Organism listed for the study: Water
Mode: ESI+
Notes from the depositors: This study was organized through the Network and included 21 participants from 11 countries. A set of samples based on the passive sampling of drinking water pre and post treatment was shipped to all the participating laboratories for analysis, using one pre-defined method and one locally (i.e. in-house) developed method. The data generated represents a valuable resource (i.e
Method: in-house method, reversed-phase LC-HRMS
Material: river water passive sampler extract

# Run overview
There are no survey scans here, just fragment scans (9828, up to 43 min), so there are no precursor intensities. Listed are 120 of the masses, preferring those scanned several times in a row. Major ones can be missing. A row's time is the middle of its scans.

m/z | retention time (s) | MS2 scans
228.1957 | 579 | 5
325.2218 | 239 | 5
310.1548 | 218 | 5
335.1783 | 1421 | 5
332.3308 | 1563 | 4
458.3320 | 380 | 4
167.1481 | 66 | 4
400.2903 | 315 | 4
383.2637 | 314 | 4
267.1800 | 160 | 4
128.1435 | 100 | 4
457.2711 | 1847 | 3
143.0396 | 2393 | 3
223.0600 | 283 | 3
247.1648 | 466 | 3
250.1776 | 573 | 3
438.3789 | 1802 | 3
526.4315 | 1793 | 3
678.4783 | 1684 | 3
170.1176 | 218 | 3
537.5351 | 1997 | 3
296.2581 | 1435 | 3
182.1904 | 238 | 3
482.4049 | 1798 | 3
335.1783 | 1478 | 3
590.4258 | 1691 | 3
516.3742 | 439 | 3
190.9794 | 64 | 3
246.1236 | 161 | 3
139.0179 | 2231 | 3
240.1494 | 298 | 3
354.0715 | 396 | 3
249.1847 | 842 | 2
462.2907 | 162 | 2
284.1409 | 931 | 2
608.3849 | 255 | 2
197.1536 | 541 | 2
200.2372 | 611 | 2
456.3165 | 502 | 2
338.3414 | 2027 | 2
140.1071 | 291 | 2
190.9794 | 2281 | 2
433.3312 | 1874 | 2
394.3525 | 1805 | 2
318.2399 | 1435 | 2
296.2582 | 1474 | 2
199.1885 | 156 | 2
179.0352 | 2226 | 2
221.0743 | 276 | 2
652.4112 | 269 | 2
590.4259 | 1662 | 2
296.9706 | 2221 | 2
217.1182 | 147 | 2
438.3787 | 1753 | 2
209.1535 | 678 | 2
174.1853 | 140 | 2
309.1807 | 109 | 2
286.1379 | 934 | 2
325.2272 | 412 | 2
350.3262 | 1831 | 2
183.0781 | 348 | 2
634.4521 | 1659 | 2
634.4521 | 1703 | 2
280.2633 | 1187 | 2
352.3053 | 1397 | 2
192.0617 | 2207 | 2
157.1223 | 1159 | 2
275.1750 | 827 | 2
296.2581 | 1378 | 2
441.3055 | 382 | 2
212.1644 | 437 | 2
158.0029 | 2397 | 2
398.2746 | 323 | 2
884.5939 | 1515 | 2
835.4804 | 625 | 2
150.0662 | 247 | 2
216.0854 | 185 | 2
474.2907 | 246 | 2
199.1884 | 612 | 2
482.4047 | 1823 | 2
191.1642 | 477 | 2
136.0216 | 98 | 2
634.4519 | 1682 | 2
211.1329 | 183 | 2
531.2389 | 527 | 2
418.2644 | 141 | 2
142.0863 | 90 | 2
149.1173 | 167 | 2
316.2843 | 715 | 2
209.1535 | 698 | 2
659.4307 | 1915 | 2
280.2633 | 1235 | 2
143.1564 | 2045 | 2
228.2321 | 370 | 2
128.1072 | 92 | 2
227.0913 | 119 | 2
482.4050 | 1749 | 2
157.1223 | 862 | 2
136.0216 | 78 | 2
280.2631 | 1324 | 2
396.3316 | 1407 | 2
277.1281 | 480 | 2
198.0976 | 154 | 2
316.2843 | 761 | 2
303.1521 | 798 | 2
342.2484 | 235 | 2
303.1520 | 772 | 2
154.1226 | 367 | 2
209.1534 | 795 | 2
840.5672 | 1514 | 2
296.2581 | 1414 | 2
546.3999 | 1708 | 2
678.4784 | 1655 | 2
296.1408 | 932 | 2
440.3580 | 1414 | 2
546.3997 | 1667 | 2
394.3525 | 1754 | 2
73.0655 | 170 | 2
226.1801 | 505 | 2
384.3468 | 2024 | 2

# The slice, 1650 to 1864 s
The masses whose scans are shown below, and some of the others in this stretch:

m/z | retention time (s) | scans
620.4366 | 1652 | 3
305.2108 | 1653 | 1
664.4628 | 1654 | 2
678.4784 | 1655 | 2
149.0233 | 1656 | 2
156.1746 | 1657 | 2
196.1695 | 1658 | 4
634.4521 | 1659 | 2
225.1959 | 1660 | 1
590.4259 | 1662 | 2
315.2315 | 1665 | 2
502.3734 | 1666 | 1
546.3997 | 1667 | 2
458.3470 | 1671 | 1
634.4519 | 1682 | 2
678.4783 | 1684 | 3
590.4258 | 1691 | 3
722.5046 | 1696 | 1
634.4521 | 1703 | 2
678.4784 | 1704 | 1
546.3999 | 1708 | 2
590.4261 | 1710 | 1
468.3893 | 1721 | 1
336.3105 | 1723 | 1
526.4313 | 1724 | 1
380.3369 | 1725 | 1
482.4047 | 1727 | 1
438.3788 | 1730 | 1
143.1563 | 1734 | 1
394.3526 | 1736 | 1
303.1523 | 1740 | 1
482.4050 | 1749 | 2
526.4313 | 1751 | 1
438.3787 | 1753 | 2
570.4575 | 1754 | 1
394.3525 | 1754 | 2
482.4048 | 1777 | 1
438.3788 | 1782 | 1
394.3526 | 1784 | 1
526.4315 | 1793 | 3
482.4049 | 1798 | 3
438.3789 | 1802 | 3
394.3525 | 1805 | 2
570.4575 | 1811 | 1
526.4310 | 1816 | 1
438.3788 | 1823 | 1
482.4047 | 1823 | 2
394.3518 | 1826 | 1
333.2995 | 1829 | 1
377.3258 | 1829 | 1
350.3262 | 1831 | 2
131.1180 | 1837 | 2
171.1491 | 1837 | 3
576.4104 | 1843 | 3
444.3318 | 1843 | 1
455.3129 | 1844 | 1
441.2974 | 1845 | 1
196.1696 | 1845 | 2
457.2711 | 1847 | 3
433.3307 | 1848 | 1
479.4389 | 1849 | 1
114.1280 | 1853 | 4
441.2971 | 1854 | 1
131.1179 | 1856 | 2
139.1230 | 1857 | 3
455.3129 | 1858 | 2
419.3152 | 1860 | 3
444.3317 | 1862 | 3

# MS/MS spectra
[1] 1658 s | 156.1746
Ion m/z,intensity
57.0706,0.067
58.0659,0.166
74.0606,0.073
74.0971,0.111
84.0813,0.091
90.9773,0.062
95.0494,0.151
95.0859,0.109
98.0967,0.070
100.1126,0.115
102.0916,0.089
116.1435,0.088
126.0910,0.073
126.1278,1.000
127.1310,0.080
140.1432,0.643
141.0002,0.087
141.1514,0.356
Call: Composition C10H22N+; not identified further. (p = 0.98).
Assigned peaks: m/z 140.1432 C9H18N+; m/z 126.1278 C8H16N+; m/z 116.1435 C7H18N+; m/z 100.1126 C6H14N+; m/z 98.0967 C6H12N+; m/z 84.0813 C5H10N+; m/z 74.0971 C4H12N+; m/z 58.0659 C3H8N+; m/z 57.0706 C4H9+

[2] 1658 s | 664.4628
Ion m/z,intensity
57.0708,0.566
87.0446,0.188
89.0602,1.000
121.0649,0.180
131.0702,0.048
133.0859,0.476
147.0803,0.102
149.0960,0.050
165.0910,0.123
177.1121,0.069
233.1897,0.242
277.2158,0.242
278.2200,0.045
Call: Likely formula C34H62O11 ([M+NH4]+, ion C34H66NO11+). (p = 0.98).
Ranked candidates for C34H62O11 [M+NH4]+: Oxtoxynol-10, CC(C)(C)CC(C)(C)c1ccc(OCCOCCOCCOCCOCCOCCOCCOCCOCCOCCO)cc1 (0.48); CCCCCCCCc1ccc(OCCOCCOCCOCCOCCOCCOCCOCCOCCOCCO)cc1 (0.10); none of these (0.42)
Assigned peaks: m/z 277.2158 C18H29O2+; m/z 233.1897 C16H25O+; m/z 177.1121 C8H17O4+; m/z 165.0910 C10H13O2+; m/z 149.0960 C10H13O+; m/z 147.0803 C10H11O+; m/z 133.0859 C6H13O3+; m/z 131.0702 C6H11O3+; m/z 121.0649 C8H9O+; m/z 89.0602 C4H9O2+; m/z 87.0446 C4H7O2+; m/z 57.0708 C4H9+

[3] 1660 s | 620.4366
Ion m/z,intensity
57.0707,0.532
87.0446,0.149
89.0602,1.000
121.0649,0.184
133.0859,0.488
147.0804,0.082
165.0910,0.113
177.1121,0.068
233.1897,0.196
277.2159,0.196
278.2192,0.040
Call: Likely formula C32H58O10 ([M+NH4]+, ion C32H62NO10+). (p = 0.98).
Ranked candidates for C32H58O10 [M+NH4]+: Igepal CA, CC(C)(C)CC(C)(C)c1ccc(OCCOCCOCCOCCOCCOCCOCCOCCOCCO)cc1 (0.48); CCCCCCCCc1ccc(OCCOCCOCCOCCOCCOCCOCCOCCOCCO)cc1 (0.10); none of these (0.42)
Assigned peaks: m/z 277.2159 C18H29O2+; m/z 233.1897 C16H25O+; m/z 177.1121 C8H17O4+; m/z 165.0910 C10H13O2+; m/z 147.0804 C10H11O+; m/z 133.0859 C6H13O3+; m/z 121.0649 C8H9O+; m/z 89.0602 C4H9O2+; m/z 87.0446 C4H7O2+; m/z 57.0707 C4H9+

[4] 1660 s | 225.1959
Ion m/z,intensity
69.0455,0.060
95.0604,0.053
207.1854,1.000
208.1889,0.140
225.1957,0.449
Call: Likely formula C13H24N2O ([M+H]+, ion C13H25N2O+). (p = 0.96).
Ranked candidates for C13H24N2O [M+H]+: 1-(1H-imidazol-2-yl)decan-1-ol, CCCCCCCCCC(O)c1ncc[nH]1 (0.36); 1-(1H-imidazol-2-yl)decan-2-ol, CCCCCCCCC(O)Cc1ncc[nH]1 (0.12); CCCCCCCCCC(O)c1cnc[nH]1 (in silico) (0.04); none of these (0.48)
Assigned peaks: m/z 225.1957 C13H25N2O+ (precursor); m/z 207.1854 C13H23N2+; m/z 95.0604 C5H7N2+; m/z 69.0455 C3H5N2+

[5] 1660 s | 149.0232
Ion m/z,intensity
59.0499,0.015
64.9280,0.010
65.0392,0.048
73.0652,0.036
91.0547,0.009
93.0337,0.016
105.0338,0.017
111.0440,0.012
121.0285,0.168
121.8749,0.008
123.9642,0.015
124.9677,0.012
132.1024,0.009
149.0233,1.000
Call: Composition C8H5O3+; not identified further. May be an in-source fragment. (p = 1.00).
Assigned peaks: m/z 149.0233 C8H5O3+ (precursor); m/z 121.0285 C7H5O2+; m/z 105.0338 C7H5O+; m/z 93.0337 C6H5O+; m/z 65.0392 C5H5+

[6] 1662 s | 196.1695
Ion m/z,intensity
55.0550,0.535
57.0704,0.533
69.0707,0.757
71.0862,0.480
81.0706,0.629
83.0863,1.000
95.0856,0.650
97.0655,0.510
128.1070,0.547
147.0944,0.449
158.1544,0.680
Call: Composition C12H22NO+; not identified further. (p = 0.97).
Ranked candidates for C12H21NO [M+H]+: N-ethenylidenedecanamide, C=C=NC(=O)CCCCCCCCC (0.12); none of these (0.88)
Assigned peaks: m/z 158.1544 C9H20NO+; m/z 128.1070 C7H14NO+; m/z 97.0655 C6H9O+; m/z 95.0856 C7H11+; m/z 83.0863 C6H11+; m/z 81.0706 C6H9+; m/z 71.0862 C5H11+; m/z 69.0707 C5H9+; m/z 57.0704 C4H9+; m/z 55.0550 C4H7+

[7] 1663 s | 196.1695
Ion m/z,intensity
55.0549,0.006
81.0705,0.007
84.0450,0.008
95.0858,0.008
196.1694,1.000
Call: Composition C12H22NO+; not identified further. (p = 1.00).
Assigned peaks: m/z 196.1694 C12H22NO+ (precursor); m/z 95.0858 C7H11+; m/z 84.0450 C4H6NO+; m/z 81.0705 C6H9+; m/z 55.0549 C4H7+

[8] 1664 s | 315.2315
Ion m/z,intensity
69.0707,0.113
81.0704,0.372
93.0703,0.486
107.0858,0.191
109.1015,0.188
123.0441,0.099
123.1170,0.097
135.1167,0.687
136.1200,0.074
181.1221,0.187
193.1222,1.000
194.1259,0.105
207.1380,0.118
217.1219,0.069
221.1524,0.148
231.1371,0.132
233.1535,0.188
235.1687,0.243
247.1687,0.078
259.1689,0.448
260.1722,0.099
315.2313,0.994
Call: Likely formula C21H30O2 ([M+H]+, ion C21H31O2+). (p = 0.95).
Ranked candidates for C21H30O2 [M+H]+: delta9-Tetrahydrocannabinol, CCCCCc1cc(O)c2c(c1)OC(C)(C)C1CCC(C)=CC21 (0.21); Cannabidiol, C=C(C)C1CCC(C)=CC1c1c(O)cc(CCCCC)cc1O (0.19); Isotetrahydrocannabinol, C=C(C)C1CCC2(C)CC1c1c(O)cc(CCCCC)cc1O2 (0.04); C=C(C)C1CCC=C(C)C1c1c(O)cc(CCCCC)cc1O (0.04); CC=CC1CCC(C)=CC1c1c(O)cc(CCCCC)cc1O (0.04); none of these (0.48)
Assigned peaks: m/z 315.2313 C21H31O2+ (precursor); m/z 259.1689 C17H23O2+; m/z 247.1687 C16H23O2+; m/z 235.1687 C15H23O2+; m/z 233.1535 C15H21O2+; m/z 231.1371 C15H19O2+; m/z 217.1219 C14H17O2+; m/z 207.1380 C13H19O2+; m/z 193.1222 C12H17O2+; m/z 181.1221 C11H17O2+; m/z 135.1167 C10H15+; m/z 123.1170 C9H15+; m/z 123.0441 C7H7O2+; m/z 109.1015 C8H13+; m/z 107.0858 C8H11+; m/z 93.0703 C7H9+; m/z 81.0704 C6H9+; m/z 69.0707 C5H9+

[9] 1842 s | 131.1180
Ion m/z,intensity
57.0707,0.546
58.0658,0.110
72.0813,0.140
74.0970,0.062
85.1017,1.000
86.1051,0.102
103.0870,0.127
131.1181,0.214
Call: Likely formula C6H14N2O ([M+H]+, ion C6H15N2O+).

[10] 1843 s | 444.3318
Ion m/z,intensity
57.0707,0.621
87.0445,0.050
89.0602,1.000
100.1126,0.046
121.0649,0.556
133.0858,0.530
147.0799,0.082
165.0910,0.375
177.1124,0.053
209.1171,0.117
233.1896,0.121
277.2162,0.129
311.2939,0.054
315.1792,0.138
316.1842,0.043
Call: Likely CC(C)(C)CC(C)(C)c1ccc(OCCOCCOCCOCCOCCO)cc1 (C24H42O6, [M+NH4]+). (p = 0.75). Class: Benzene and substituted derivatives.
Ranked candidates for C24H42O6 [M+NH4]+: CC(C)(C)CC(C)(C)c1ccc(OCCOCCOCCOCCOCCO)cc1 (0.75); none of these (0.25)
Assigned peaks: m/z 311.2939 C20H39O2+; m/z 233.1896 C16H25O+ from *CCOc1ccc(C(C)(C)CC(C)(C)C)cc1; m/z 209.1171 C12H17O3+; m/z 165.0910 C10H13O2+; m/z 147.0799 C10H11O+; m/z 121.0649 C8H9O+; m/z 87.0445 C4H7O2+; m/z 57.0707 C4H9+ from *C(C)(C)C

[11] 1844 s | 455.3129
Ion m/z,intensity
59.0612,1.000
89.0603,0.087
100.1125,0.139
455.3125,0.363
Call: Composition C27H44NaO4+; not identified further. Another ion of the same compound would help confirm this. Some main peaks are unassigned, so the spectrum may be mixed.

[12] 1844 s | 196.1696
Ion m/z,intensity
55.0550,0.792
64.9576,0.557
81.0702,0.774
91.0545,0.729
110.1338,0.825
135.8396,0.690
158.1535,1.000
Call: Tentative composition C12H22NO+. (p = 0.79).
Ranked candidates for C12H21NO [M+H]+: C=CC=CCC(C)(C)C(=NO)C(C)C (0.11); [3-(aminomethyl)-3-tricyclo[5.2.1.02,6]decanyl]methanol, NCC1(CO)CCC2C3CCC(C3)C21 (0.05); 4-[(2E)-octa-2,7-dienyl]morpholine, C=CCCCC=CCN1CCOCC1 (0.04); none of these (0.80)
Assigned peaks: m/z 158.1535 C9H20NO+; m/z 91.0545 C7H7+; m/z 81.0702 C6H9+; m/z 55.0550 C4H7+

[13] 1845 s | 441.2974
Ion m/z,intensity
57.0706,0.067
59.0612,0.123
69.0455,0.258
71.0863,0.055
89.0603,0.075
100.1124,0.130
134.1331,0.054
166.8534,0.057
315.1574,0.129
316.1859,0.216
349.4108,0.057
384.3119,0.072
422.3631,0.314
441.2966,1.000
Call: Tentative composition C26H42NaO4+.

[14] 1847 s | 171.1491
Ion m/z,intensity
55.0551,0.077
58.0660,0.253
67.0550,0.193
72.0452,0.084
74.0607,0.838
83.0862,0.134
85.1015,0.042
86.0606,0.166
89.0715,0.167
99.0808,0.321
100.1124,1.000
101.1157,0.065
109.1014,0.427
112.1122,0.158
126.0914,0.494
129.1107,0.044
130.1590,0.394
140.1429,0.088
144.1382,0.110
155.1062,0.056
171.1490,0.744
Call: Likely formula C9H18N2O ([M+H]+, ion C9H19N2O+). (p = 0.87).
Assigned peaks: m/z 171.1490 C9H19N2O+ (precursor); m/z 144.1382 C8H18NO+; m/z 126.0914 C7H12NO+; m/z 112.1122 C7H14N+; m/z 109.1014 C8H13+; m/z 100.1124 C6H14N+; m/z 99.0808 C6H11O+; m/z 89.0715 C3H9N2O+; m/z 86.0606 C4H8NO+; m/z 85.1015 C6H13+; m/z 83.0862 C6H11+; m/z 74.0607 C3H8NO+; m/z 72.0452 C3H6NO+; m/z 67.0550 C5H7+; m/z 58.0660 C3H8N+; m/z 55.0551 C4H7+

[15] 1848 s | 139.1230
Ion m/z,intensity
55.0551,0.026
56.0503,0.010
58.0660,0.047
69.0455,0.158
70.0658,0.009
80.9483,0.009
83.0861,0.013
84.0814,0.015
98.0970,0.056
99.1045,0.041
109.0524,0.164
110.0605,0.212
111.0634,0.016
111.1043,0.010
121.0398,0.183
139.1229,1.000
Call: Tentative composition C8H15N2+. This spectrum alone may not be enough to confirm it.

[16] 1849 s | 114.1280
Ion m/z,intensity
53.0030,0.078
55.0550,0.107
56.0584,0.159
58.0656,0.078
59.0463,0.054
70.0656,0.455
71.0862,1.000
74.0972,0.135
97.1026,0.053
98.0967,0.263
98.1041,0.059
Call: Tentative composition C7H16N+. (p = 0.67).
Assigned peaks: m/z 98.0967 C6H12N+; m/z 74.0972 C4H12N+; m/z 71.0862 C5H11+; m/z 70.0656 C4H8N+; m/z 58.0656 C3H8N+; m/z 55.0550 C4H7+

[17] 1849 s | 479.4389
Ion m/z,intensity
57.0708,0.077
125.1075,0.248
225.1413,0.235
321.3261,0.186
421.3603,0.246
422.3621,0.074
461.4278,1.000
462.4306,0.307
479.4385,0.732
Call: Neutral losses: H2O to 461.4278. Fragments with one fitting formula: 125.1075 C7H13N2+.

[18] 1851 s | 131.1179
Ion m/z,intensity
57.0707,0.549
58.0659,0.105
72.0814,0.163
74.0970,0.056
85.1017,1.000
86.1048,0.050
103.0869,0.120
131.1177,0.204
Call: Likely formula C6H14N2O ([M+H]+, ion C6H15N2O+).

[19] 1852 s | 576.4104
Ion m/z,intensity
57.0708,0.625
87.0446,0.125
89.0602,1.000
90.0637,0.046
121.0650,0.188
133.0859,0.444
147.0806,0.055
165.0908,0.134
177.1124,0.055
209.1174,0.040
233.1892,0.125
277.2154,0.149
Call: Likely Anapoe-X-114, CC(C)(C)CC(C)(C)c1ccc(OCCOCCOCCOCCOCCOCCOCCOCCO)cc1 (C30H54O9, [M+NH4]+). (p = 0.72). Class: Benzene and substituted derivatives.
Ranked candidates for C30H54O9 [M+NH4]+: Anapoe-X-114, CC(C)(C)CC(C)(C)c1ccc(OCCOCCOCCOCCOCCOCCOCCOCCO)cc1 (0.72); none of these (0.28)
Assigned peaks: m/z 277.2154 C18H29O2+ from *CCOCCOc1ccc(C(C)(C)CC(C)(C)C)cc1; m/z 233.1892 C16H25O+ from *CCOc1ccc(C(C)(C)CC(C)(C)C)cc1; m/z 209.1174 C12H17O3+; m/z 177.1124 C8H17O4+ from *CCOCCOCCOCCO; m/z 165.0908 C10H13O2+; m/z 147.0806 C10H11O+; m/z 133.0859 C6H13O3+ from *CCOCCOCCO; m/z 121.0650 C8H9O+; m/z 89.0602 C4H9O2+ from *CCOCCO; m/z 87.0446 C4H7O2+; m/z 57.0708 C4H9+ from *C(C)(C)C

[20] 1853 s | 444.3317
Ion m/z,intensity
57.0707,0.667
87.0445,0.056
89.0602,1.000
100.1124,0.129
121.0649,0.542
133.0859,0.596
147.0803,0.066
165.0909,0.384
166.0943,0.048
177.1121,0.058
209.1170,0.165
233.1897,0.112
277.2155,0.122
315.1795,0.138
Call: Likely CC(C)(C)CC(C)(C)c1ccc(OCCOCCOCCOCCOCCO)cc1 (C24H42O6, [M+NH4]+). (p = 0.75). Class: Benzene and substituted derivatives.
Ranked candidates for C24H42O6 [M+NH4]+: CC(C)(C)CC(C)(C)c1ccc(OCCOCCOCCOCCOCCO)cc1 (0.75); none of these (0.25)
Assigned peaks: m/z 315.1795 C16H27O6+ from *c1ccc(OCCOCCOCCOCCOCCO)cc1; m/z 233.1897 C16H25O+ from *CCOc1ccc(C(C)(C)CC(C)(C)C)cc1; m/z 209.1170 C12H17O3+; m/z 165.0909 C10H13O2+; m/z 147.0803 C10H11O+; m/z 121.0649 C8H9O+; m/z 87.0445 C4H7O2+; m/z 57.0707 C4H9+ from *C(C)(C)C

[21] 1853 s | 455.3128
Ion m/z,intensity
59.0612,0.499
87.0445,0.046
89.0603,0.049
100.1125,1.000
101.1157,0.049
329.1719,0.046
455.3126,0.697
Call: Composition C27H44NaO4+; not identified further. Another ion of the same compound would help confirm this. Some main peaks are unassigned, so the spectrum may be mixed.

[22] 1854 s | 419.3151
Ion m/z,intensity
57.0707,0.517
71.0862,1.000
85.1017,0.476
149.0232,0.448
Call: Likely formula C26H42O4 ([M+H]+, ion C26H43O4+). (p = 0.98). Class: Benzene and substituted derivatives.
Assigned peaks: m/z 149.0232 C8H5O3+; m/z 85.1017 C6H13+; m/z 71.0862 C5H11+; m/z 57.0707 C4H9+

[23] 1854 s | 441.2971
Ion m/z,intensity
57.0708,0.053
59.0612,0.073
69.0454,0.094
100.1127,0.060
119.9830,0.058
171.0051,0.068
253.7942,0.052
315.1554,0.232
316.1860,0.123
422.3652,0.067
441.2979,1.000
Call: Composition C26H42NaO4+; not identified further.

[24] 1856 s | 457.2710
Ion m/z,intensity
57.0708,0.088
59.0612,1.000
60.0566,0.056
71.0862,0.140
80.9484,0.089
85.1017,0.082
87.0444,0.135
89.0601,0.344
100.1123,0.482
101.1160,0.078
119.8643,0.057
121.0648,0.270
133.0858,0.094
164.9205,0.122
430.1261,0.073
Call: Composition C26H42KO4+; not identified further. Another ion of the same compound would help confirm this. Some main peaks are unassigned, so the spectrum may be mixed.

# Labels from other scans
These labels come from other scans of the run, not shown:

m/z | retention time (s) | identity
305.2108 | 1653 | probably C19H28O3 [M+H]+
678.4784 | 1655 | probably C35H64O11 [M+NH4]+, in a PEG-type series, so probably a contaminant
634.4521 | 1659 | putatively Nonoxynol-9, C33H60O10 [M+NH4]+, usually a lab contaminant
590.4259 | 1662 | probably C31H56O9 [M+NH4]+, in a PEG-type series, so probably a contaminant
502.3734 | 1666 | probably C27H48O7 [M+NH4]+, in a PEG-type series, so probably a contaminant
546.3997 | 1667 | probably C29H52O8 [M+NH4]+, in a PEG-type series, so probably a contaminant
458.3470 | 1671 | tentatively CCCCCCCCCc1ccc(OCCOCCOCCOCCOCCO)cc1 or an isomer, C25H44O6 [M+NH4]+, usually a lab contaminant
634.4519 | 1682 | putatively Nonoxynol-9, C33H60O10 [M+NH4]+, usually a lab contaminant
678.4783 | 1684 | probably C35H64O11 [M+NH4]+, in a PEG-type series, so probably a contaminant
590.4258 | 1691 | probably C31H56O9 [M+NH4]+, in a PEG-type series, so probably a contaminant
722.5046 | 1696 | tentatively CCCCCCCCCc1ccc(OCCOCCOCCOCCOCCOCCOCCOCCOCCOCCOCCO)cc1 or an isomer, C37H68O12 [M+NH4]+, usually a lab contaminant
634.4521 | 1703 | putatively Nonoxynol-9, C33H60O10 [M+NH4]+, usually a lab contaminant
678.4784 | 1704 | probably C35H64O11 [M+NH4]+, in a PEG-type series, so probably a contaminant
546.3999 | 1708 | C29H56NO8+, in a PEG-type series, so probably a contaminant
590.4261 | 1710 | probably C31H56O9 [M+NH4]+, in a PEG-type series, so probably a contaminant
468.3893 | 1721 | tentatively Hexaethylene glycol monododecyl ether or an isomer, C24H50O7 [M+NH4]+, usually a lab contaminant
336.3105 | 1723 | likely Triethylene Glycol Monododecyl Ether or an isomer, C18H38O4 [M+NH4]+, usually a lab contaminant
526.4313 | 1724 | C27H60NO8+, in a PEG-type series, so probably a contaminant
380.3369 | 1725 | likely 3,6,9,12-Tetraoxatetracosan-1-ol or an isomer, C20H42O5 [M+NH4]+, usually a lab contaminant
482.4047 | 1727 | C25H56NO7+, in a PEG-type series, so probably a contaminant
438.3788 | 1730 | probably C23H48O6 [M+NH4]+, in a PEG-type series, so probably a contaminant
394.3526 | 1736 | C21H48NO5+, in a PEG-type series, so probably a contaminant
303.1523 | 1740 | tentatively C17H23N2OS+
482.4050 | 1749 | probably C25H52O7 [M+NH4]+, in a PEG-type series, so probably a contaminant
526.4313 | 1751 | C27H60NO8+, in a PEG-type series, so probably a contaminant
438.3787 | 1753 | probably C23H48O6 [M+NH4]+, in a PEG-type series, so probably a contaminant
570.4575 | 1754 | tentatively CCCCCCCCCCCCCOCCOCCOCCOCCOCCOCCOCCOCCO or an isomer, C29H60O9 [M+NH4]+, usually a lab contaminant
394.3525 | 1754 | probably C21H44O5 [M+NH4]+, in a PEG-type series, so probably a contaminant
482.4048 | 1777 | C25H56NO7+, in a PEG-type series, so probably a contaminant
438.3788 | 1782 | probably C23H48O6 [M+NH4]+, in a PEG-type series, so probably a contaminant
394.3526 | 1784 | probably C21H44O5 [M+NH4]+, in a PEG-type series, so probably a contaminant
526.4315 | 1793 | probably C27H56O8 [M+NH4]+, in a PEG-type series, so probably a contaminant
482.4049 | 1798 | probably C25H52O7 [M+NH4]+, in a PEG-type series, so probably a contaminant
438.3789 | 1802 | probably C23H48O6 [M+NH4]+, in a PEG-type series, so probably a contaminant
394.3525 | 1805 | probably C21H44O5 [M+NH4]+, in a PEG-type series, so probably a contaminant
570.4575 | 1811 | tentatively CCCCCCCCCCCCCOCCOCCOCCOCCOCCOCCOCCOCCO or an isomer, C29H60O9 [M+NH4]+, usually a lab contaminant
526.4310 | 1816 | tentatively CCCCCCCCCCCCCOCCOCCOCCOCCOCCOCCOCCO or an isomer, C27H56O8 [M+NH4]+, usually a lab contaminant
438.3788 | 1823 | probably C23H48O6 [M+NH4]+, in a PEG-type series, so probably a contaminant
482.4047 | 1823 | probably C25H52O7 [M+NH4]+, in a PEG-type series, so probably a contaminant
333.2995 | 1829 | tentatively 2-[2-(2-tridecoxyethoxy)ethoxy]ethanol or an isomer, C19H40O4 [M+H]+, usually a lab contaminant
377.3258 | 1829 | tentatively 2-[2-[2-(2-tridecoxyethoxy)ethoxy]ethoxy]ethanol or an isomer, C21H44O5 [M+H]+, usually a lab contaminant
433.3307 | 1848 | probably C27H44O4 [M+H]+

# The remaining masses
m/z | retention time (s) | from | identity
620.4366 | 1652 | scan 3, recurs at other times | probably C32H58O10 [M+NH4]+ (perhaps background, or a peak's tail)
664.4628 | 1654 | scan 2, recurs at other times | probably C34H62O11 [M+NH4]+ (perhaps background, or a peak's tail)
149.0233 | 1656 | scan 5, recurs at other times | C8H5O3+ (perhaps background, or a peak's tail)
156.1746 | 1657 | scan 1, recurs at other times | C10H22N+ (perhaps background, or a peak's tail)
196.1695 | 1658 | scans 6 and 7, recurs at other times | C12H22NO+ (perhaps background, or a peak's tail)
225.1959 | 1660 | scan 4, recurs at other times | probably C13H24N2O [M+H]+ (perhaps background, or a peak's tail)
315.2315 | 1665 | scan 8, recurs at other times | probably C21H30O2 [M+H]+ (perhaps background, or a peak's tail)
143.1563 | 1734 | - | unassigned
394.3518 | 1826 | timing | probably [M+NH4]+ of the molecule that gives 377.3258 (C21H44O5), usually a lab contaminant
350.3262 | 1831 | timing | probably [M+NH4]+ of the molecule that gives 333.2995 (tentatively 2-[2-(2-tridecoxyethoxy)ethoxy]ethanol or an isomer), usually a lab contaminant
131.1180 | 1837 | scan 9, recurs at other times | probably C6H14N2O [M+H]+ (perhaps background, or a peak's tail)
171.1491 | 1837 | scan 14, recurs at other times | probably C9H18N2O [M+H]+ (perhaps background, or a peak's tail)
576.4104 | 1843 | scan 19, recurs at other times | likely Anapoe-X-114, C30H54O9 [M+NH4]+, usually a lab contaminant (perhaps background, or a peak's tail)
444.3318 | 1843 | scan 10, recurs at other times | likely CC(C)(C)CC(C)(C)c1ccc(OCCOCCOCCOCCOCCO)cc1, C24H42O6 [M+NH4]+, usually a lab contaminant (perhaps background, or a peak's tail)
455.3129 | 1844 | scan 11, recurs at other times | probably C27H44NaO4+ (the spectrum may be mixed) (perhaps background, or a peak's tail)
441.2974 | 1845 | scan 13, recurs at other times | tentatively C26H42NaO4+ (perhaps background, or a peak's tail)
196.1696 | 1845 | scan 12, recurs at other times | tentatively C12H22NO+ (perhaps background, or a peak's tail)
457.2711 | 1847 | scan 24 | probably C26H42KO4+ (the spectrum may be mixed)
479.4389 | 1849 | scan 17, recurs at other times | unassigned (perhaps background, or a peak's tail)
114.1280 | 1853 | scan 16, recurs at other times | tentatively C7H16N+ (perhaps background, or a peak's tail)
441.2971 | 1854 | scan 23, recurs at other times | probably C26H42NaO4+ (perhaps background, or a peak's tail)
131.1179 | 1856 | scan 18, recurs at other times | probably C6H14N2O [M+H]+ (perhaps background, or a peak's tail)
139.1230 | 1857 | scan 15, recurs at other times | tentatively C8H15N2+ (perhaps background, or a peak's tail)
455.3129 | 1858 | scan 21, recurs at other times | probably C27H44NaO4+ (the spectrum may be mixed) (perhaps background, or a peak's tail)
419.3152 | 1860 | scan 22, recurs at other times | probably C26H42O4 [M+H]+ (perhaps background, or a peak's tail)
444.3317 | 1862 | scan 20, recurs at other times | likely CC(C)(C)CC(C)(C)c1ccc(OCCOCCOCCOCCOCCO)cc1, C24H42O6 [M+NH4]+, usually a lab contaminant (perhaps background, or a peak's tail)

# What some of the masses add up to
- At 1829 s, 2 masses probably come from one molecule, tentatively 2-[2-(2-tridecoxyethoxy)ethoxy]ethanol or an isomer (C19H40O4), usually a lab contaminant: 333.2995 [M+H]+ and 350.3262 [M+NH4]+.
- At 1829 s, 2 masses probably come from one molecule, tentatively 2-[2-[2-(2-tridecoxyethoxy)ethoxy]ethoxy]ethanol or an isomer (C21H44O5), usually a lab contaminant: 377.3258 [M+H]+ and 394.3518 [M+NH4]+.